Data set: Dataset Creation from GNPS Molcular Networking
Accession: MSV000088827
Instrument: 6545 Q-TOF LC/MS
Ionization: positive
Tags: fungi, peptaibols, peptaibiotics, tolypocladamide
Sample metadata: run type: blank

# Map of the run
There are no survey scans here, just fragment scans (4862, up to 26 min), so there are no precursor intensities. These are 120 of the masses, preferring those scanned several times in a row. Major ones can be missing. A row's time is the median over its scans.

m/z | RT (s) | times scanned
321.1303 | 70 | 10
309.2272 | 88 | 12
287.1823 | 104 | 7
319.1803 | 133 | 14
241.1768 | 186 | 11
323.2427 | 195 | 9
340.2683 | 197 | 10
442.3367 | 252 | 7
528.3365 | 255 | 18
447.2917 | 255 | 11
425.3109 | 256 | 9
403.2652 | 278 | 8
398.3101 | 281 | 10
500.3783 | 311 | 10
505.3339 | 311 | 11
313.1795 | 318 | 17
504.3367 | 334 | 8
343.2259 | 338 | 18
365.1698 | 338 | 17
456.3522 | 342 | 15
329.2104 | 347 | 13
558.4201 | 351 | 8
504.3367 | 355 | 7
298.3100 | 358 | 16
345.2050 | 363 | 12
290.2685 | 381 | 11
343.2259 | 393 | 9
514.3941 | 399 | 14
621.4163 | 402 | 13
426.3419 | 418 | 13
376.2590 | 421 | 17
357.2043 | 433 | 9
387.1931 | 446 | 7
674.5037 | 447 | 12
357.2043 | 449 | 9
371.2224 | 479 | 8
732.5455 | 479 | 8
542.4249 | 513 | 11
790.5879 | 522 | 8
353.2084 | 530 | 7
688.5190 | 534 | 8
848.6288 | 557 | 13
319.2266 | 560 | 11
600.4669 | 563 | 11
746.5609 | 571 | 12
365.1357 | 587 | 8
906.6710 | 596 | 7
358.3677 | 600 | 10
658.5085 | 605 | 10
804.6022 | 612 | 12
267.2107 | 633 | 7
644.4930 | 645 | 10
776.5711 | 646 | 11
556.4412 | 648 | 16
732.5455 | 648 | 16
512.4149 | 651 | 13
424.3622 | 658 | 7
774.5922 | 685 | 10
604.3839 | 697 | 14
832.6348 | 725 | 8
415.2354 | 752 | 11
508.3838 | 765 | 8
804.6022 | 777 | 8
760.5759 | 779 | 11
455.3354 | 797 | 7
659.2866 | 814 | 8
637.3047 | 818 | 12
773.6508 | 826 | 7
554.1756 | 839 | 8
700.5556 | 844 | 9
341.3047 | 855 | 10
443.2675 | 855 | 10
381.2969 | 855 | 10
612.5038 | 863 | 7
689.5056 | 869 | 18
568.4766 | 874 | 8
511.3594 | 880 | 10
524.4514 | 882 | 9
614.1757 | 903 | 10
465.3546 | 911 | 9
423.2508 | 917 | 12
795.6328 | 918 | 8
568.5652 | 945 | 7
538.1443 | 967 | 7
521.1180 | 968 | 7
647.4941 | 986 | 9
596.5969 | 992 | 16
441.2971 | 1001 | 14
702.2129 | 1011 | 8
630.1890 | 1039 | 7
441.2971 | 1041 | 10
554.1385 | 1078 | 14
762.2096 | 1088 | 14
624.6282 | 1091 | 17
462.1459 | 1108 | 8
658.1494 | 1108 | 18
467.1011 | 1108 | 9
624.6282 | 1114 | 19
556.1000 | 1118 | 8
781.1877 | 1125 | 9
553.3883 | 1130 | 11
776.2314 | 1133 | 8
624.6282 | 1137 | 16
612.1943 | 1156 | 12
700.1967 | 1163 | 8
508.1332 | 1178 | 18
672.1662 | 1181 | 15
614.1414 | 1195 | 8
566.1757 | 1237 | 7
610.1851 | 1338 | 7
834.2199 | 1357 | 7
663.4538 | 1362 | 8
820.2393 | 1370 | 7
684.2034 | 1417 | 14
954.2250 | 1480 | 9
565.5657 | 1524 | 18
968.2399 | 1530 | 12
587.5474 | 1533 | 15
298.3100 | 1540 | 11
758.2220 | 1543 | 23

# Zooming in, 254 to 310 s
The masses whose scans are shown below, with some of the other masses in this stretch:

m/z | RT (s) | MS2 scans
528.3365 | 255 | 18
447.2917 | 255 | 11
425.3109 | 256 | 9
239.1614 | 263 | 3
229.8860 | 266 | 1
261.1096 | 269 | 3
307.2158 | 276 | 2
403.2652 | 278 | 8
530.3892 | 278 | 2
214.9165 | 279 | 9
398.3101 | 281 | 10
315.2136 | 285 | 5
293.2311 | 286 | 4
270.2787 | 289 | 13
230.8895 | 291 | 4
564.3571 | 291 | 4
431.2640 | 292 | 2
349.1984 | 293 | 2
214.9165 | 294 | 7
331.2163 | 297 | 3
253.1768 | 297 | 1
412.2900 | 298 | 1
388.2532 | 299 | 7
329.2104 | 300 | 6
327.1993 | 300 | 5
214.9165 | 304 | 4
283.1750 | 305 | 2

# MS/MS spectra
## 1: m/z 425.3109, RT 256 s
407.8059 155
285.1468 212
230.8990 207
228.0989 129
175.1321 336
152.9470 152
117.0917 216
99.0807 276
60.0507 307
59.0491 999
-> [M+H]+ of C21H44O8, probably PPG (7), CC(O)COC(C)COC(C)COC(C)COC(C)COC(C)COC(C)CO. Class: Organooxygen compounds.
Peaks: m/z 59.0491 C3H7O+; m/z 99.0807 C6H11O+; m/z 117.0917 C6H13O2+; m/z 175.1321 C9H19O3+
Chance of each structure for C21H44O8 [M+H]+: 0.86 PPG (7), CC(O)COC(C)COC(C)COC(C)COC(C)COC(C)COC(C)CO; 0.06 CC(O)COCC(C)OCC(C)OCC(C)OCC(C)OCC(C)OCC(C)O; 0.08 something else

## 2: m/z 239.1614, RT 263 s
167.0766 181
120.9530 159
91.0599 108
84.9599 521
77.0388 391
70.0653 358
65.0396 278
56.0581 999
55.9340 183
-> No confident match or formula.

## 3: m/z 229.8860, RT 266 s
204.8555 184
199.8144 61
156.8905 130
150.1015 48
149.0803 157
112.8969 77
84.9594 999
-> Likely inorganic or metal-containing ion.

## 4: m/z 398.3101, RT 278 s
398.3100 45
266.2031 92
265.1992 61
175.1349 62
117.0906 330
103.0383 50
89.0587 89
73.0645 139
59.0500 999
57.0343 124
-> Tentatively COC(C)COC(C)COC(C)COC(C)COC(C)COC(C)CO or a related isomer (C19H40O7, [M+NH4]+). Class: Organooxygen compounds.
Peaks: m/z 57.0343 C3H5O+; m/z 59.0500 C3H7O+; m/z 73.0645 C4H9O+; m/z 89.0587 C4H9O2+; m/z 103.0383 C4H7O3+; m/z 117.0906 C6H13O2+; m/z 265.1992 C13H29O5+; m/z 398.3100 precursor
Chance of each structure for C19H40O7 [M+NH4]+: 0.06 COC(C)COC(C)COC(C)COC(C)COC(C)COC(C)CO; 0.04 COCC(C)OCC(C)OCC(C)OCC(C)OCC(C)OCC(C)O; 0.90 something else

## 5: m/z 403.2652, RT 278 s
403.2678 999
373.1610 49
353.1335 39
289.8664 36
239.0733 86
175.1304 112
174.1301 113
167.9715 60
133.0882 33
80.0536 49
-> Elutes with scan 4, and the two masses fit one molecule, C19H40O7, as [M+NH4]+ there and [M+Na]+ here. That would make the ion C19H40NaO7+.

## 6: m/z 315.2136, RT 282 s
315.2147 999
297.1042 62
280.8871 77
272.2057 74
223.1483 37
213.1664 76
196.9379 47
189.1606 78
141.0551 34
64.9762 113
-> Not annotated.

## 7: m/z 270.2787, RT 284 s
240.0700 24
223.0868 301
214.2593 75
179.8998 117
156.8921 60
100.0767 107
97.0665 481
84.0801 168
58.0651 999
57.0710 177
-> Ion formula probably C17H36NO+.

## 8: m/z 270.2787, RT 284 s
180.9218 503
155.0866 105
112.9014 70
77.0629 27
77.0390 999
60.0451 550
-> Ion formula probably C17H36NO+.

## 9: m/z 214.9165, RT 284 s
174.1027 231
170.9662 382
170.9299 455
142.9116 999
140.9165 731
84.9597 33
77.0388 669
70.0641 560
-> Likely inorganic or metal-containing ion.

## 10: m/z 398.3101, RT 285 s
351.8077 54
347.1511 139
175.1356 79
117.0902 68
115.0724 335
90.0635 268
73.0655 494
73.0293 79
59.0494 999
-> C19H44NO7+; most likely C19H40O7 as [M+NH4]+. No structure assigned. Class: Organooxygen compounds. A better scan would help confirm this.
Peaks: m/z 59.0494 C3H7O+; m/z 73.0293 C3H5O2+; m/z 73.0655 C4H9O+; m/z 117.0902 C6H13O2+

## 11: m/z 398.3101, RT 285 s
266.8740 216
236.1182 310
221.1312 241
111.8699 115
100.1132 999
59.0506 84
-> Composition C19H44NO7+; not identified further. A better scan would help confirm this.

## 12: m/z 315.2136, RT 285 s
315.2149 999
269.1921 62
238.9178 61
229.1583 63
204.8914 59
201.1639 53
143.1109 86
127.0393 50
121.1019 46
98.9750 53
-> Low-mass fragments fit 121.1019 C9H13+.

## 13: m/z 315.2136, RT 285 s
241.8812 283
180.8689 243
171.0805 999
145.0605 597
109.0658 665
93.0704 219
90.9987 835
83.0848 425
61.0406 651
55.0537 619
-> Low-mass fragments fit 93.0704 C7H9+, 83.0848 C6H11+, 55.0537 C4H7+.

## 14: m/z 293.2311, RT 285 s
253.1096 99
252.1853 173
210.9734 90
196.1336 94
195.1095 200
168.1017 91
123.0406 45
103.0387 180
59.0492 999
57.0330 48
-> Ranked ion formulas (unconfirmed): C15H33O5+ 0.20. Low-mass fragments fit 59.0492 C3H7O+.

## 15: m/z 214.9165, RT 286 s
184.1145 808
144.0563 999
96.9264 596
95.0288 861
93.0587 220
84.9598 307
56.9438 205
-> Ion formula probably C3H2Cl2N2O3P+. A better scan would help confirm this. Much of the strong signal is not assigned to this ion.

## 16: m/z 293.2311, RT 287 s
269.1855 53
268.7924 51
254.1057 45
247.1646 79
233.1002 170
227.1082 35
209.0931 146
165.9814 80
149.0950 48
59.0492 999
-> Ranked ion formulas (unconfirmed): C15H33O5+ 0.25. Low-mass fragments fit 59.0492 C3H7O+.

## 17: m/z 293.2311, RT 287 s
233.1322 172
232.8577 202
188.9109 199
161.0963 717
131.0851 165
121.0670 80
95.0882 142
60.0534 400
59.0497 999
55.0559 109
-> Low-mass fragments fit 59.0497 C3H7O+.

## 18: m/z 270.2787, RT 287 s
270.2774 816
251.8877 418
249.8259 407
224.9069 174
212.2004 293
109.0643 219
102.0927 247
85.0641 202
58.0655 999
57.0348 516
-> Ion formula probably C17H36NO+.

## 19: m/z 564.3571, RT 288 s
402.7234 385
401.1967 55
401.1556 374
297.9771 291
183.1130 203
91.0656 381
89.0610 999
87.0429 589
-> Ion formula probably C24H54NO13+. A better scan would help confirm this. Much of the strong signal is not assigned to this ion.

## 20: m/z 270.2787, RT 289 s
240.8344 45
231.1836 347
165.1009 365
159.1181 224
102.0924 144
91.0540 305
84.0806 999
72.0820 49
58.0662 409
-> Composition C17H36NO+; not identified further.

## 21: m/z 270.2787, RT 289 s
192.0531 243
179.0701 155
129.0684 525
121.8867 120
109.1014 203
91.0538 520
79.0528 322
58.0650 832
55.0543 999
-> Ion formula probably C17H36NO+.
Peaks: m/z 55.0543 C4H7+; m/z 58.0650 C3H8N+; m/z 109.1014 C8H13+

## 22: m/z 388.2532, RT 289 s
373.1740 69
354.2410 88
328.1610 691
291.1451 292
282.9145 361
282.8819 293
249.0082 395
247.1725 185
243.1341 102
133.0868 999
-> Ion formula probably C16H38NO9+. Much of the strong signal is not assigned to this ion.

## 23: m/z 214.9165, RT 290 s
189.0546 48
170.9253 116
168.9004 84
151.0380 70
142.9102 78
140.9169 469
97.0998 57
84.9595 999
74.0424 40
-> Likely inorganic or metal-containing ion.

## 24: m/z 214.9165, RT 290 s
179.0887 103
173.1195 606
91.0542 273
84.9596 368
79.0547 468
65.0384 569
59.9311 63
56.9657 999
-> Ion formula probably C3H2Cl2N2O3P+. A better scan would help confirm this. Much of the strong signal is not assigned to this ion.

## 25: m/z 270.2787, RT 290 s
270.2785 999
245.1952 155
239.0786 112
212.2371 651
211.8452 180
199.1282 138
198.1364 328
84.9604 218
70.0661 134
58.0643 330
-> Ion formula probably C17H36NO+.

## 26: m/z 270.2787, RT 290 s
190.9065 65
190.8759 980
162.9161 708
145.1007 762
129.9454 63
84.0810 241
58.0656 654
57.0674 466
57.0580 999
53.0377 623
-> Ion formula probably C17H36NO+.

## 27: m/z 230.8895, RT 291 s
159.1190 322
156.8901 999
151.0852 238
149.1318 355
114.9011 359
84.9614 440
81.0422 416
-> Likely inorganic or metal-containing ion. A better scan would help confirm this.

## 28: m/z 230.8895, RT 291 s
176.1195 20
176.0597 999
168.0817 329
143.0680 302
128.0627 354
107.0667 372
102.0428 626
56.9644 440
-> Likely inorganic or metal-containing ion. A better scan would help confirm this.

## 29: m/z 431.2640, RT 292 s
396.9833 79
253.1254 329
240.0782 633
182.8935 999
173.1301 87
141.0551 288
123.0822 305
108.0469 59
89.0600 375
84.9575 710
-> Low-mass fragments fit 141.0551 C7H9O3+, 89.0600 C4H9O2+. Often a marker: 89.0600 (polyethylene glycol unit); isomers are possible.

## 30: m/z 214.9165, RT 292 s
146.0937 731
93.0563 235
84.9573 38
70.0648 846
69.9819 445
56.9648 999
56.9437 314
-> Ion formula probably C3H2Cl2N2O3P+. A better scan would help confirm this. Much of the strong signal is not assigned to this ion.

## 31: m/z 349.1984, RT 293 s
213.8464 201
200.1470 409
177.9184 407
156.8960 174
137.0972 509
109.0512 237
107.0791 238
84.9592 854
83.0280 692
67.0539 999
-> Low-mass fragments fit 67.0539 C5H7+.

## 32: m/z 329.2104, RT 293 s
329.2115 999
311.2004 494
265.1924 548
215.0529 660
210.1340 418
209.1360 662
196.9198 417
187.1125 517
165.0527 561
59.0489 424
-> Composition C21H29O3+; not identified further. Much of the strong signal is not assigned to this ion.

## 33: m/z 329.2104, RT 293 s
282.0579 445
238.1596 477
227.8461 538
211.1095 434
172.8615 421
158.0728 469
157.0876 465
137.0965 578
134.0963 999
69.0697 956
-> Ion formula probably C21H29O3+. A better scan would help confirm this. Much of the strong signal is not assigned to this ion.

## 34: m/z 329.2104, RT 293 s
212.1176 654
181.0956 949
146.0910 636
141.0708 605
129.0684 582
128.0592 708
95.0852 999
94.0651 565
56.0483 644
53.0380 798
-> C21H29O3+; most likely C21H28O3 as [M+H]+. No structure assigned. Much of the strong signal is not assigned to this ion.

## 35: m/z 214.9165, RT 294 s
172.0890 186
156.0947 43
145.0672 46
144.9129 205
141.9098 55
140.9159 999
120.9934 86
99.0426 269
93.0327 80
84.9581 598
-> Likely inorganic or metal-containing ion.

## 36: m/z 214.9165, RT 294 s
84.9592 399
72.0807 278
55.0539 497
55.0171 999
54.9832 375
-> Ion formula probably C3H2Cl2N2O3P+. A better scan would help confirm this. Much of the strong signal is not assigned to this ion.

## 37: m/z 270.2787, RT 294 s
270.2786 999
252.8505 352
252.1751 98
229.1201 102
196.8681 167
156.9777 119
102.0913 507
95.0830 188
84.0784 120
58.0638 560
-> Ion formula probably C17H36NO+. A better scan would help confirm this.

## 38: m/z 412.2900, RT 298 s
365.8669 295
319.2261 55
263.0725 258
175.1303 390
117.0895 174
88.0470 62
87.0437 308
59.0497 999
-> Low-mass fragments fit 87.0437 C4H7O2+, 59.0497 C3H7O+.

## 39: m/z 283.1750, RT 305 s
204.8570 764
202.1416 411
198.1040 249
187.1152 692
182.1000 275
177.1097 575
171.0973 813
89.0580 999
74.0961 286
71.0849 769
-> Ion formula probably C12H27O7+. Much of the strong signal is not assigned to this ion.

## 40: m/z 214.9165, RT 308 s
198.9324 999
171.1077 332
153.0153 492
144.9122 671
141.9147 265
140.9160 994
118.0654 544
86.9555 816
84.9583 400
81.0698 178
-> Likely inorganic or metal-containing ion.

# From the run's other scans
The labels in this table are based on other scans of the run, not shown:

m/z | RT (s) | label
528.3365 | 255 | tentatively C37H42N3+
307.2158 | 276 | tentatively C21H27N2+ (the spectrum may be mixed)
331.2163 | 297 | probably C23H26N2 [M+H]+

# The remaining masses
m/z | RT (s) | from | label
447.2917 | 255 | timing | probably [M+Na]+ of the molecule that gives 425.3109 (likely PPG (7)), usually a lab contaminant
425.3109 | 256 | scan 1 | likely PPG (7), C21H44O8 [M+H]+, usually a lab contaminant
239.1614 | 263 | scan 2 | no label
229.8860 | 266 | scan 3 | probably an inorganic or metal-containing ion
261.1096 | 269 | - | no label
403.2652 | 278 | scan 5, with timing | probably [M+Na]+ of the molecule that gives 398.3101 (tentatively COC(C)COC(C)COC(C)COC(C)COC(C)COC(C)CO or an isomer), usually a lab contaminant
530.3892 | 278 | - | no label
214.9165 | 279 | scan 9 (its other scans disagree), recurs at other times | probably an inorganic or metal-containing ion (perhaps background, or a peak's tail)
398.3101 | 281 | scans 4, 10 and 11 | tentatively COC(C)COC(C)COC(C)COC(C)COC(C)COC(C)CO or an isomer, C19H40O7 [M+NH4]+, usually a lab contaminant
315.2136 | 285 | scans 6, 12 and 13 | no label
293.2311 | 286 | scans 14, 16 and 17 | no label
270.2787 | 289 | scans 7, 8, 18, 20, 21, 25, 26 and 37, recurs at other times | tentatively C17H36NO+ (perhaps background, or a peak's tail)
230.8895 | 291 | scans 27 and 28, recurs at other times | probably an inorganic or metal-containing ion (perhaps background, or a peak's tail)
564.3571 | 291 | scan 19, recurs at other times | tentatively C24H54NO13+ (the spectrum may be mixed) (perhaps background, or a peak's tail)
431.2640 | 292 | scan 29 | no label
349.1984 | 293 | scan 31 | no label
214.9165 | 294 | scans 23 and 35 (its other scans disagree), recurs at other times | probably an inorganic or metal-containing ion (perhaps background, or a peak's tail)
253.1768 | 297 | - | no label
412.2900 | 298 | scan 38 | no label
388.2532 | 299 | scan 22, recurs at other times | tentatively C16H38NO9+ (the spectrum may be mixed) (perhaps background, or a peak's tail)
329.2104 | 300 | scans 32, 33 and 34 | probably C21H28O3 [M+H]+ (the spectrum may be mixed)
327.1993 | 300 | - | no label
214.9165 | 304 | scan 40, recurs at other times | probably an inorganic or metal-containing ion (perhaps background, or a peak's tail)
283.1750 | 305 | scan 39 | tentatively C12H27O7+ (the spectrum may be mixed)

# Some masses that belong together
- At 256 s, 2 masses probably come from one molecule, likely PPG (7) (C21H44O8), usually a lab contaminant: 425.3109 [M+H]+ and 447.2917 [M+Na]+.
- At 281 s, 2 masses probably come from one molecule, tentatively COC(C)COC(C)COC(C)COC(C)COC(C)COC(C)CO or an isomer (C19H40O7), usually a lab contaminant: 398.3101 [M+NH4]+ and 403.2652 [M+Na]+.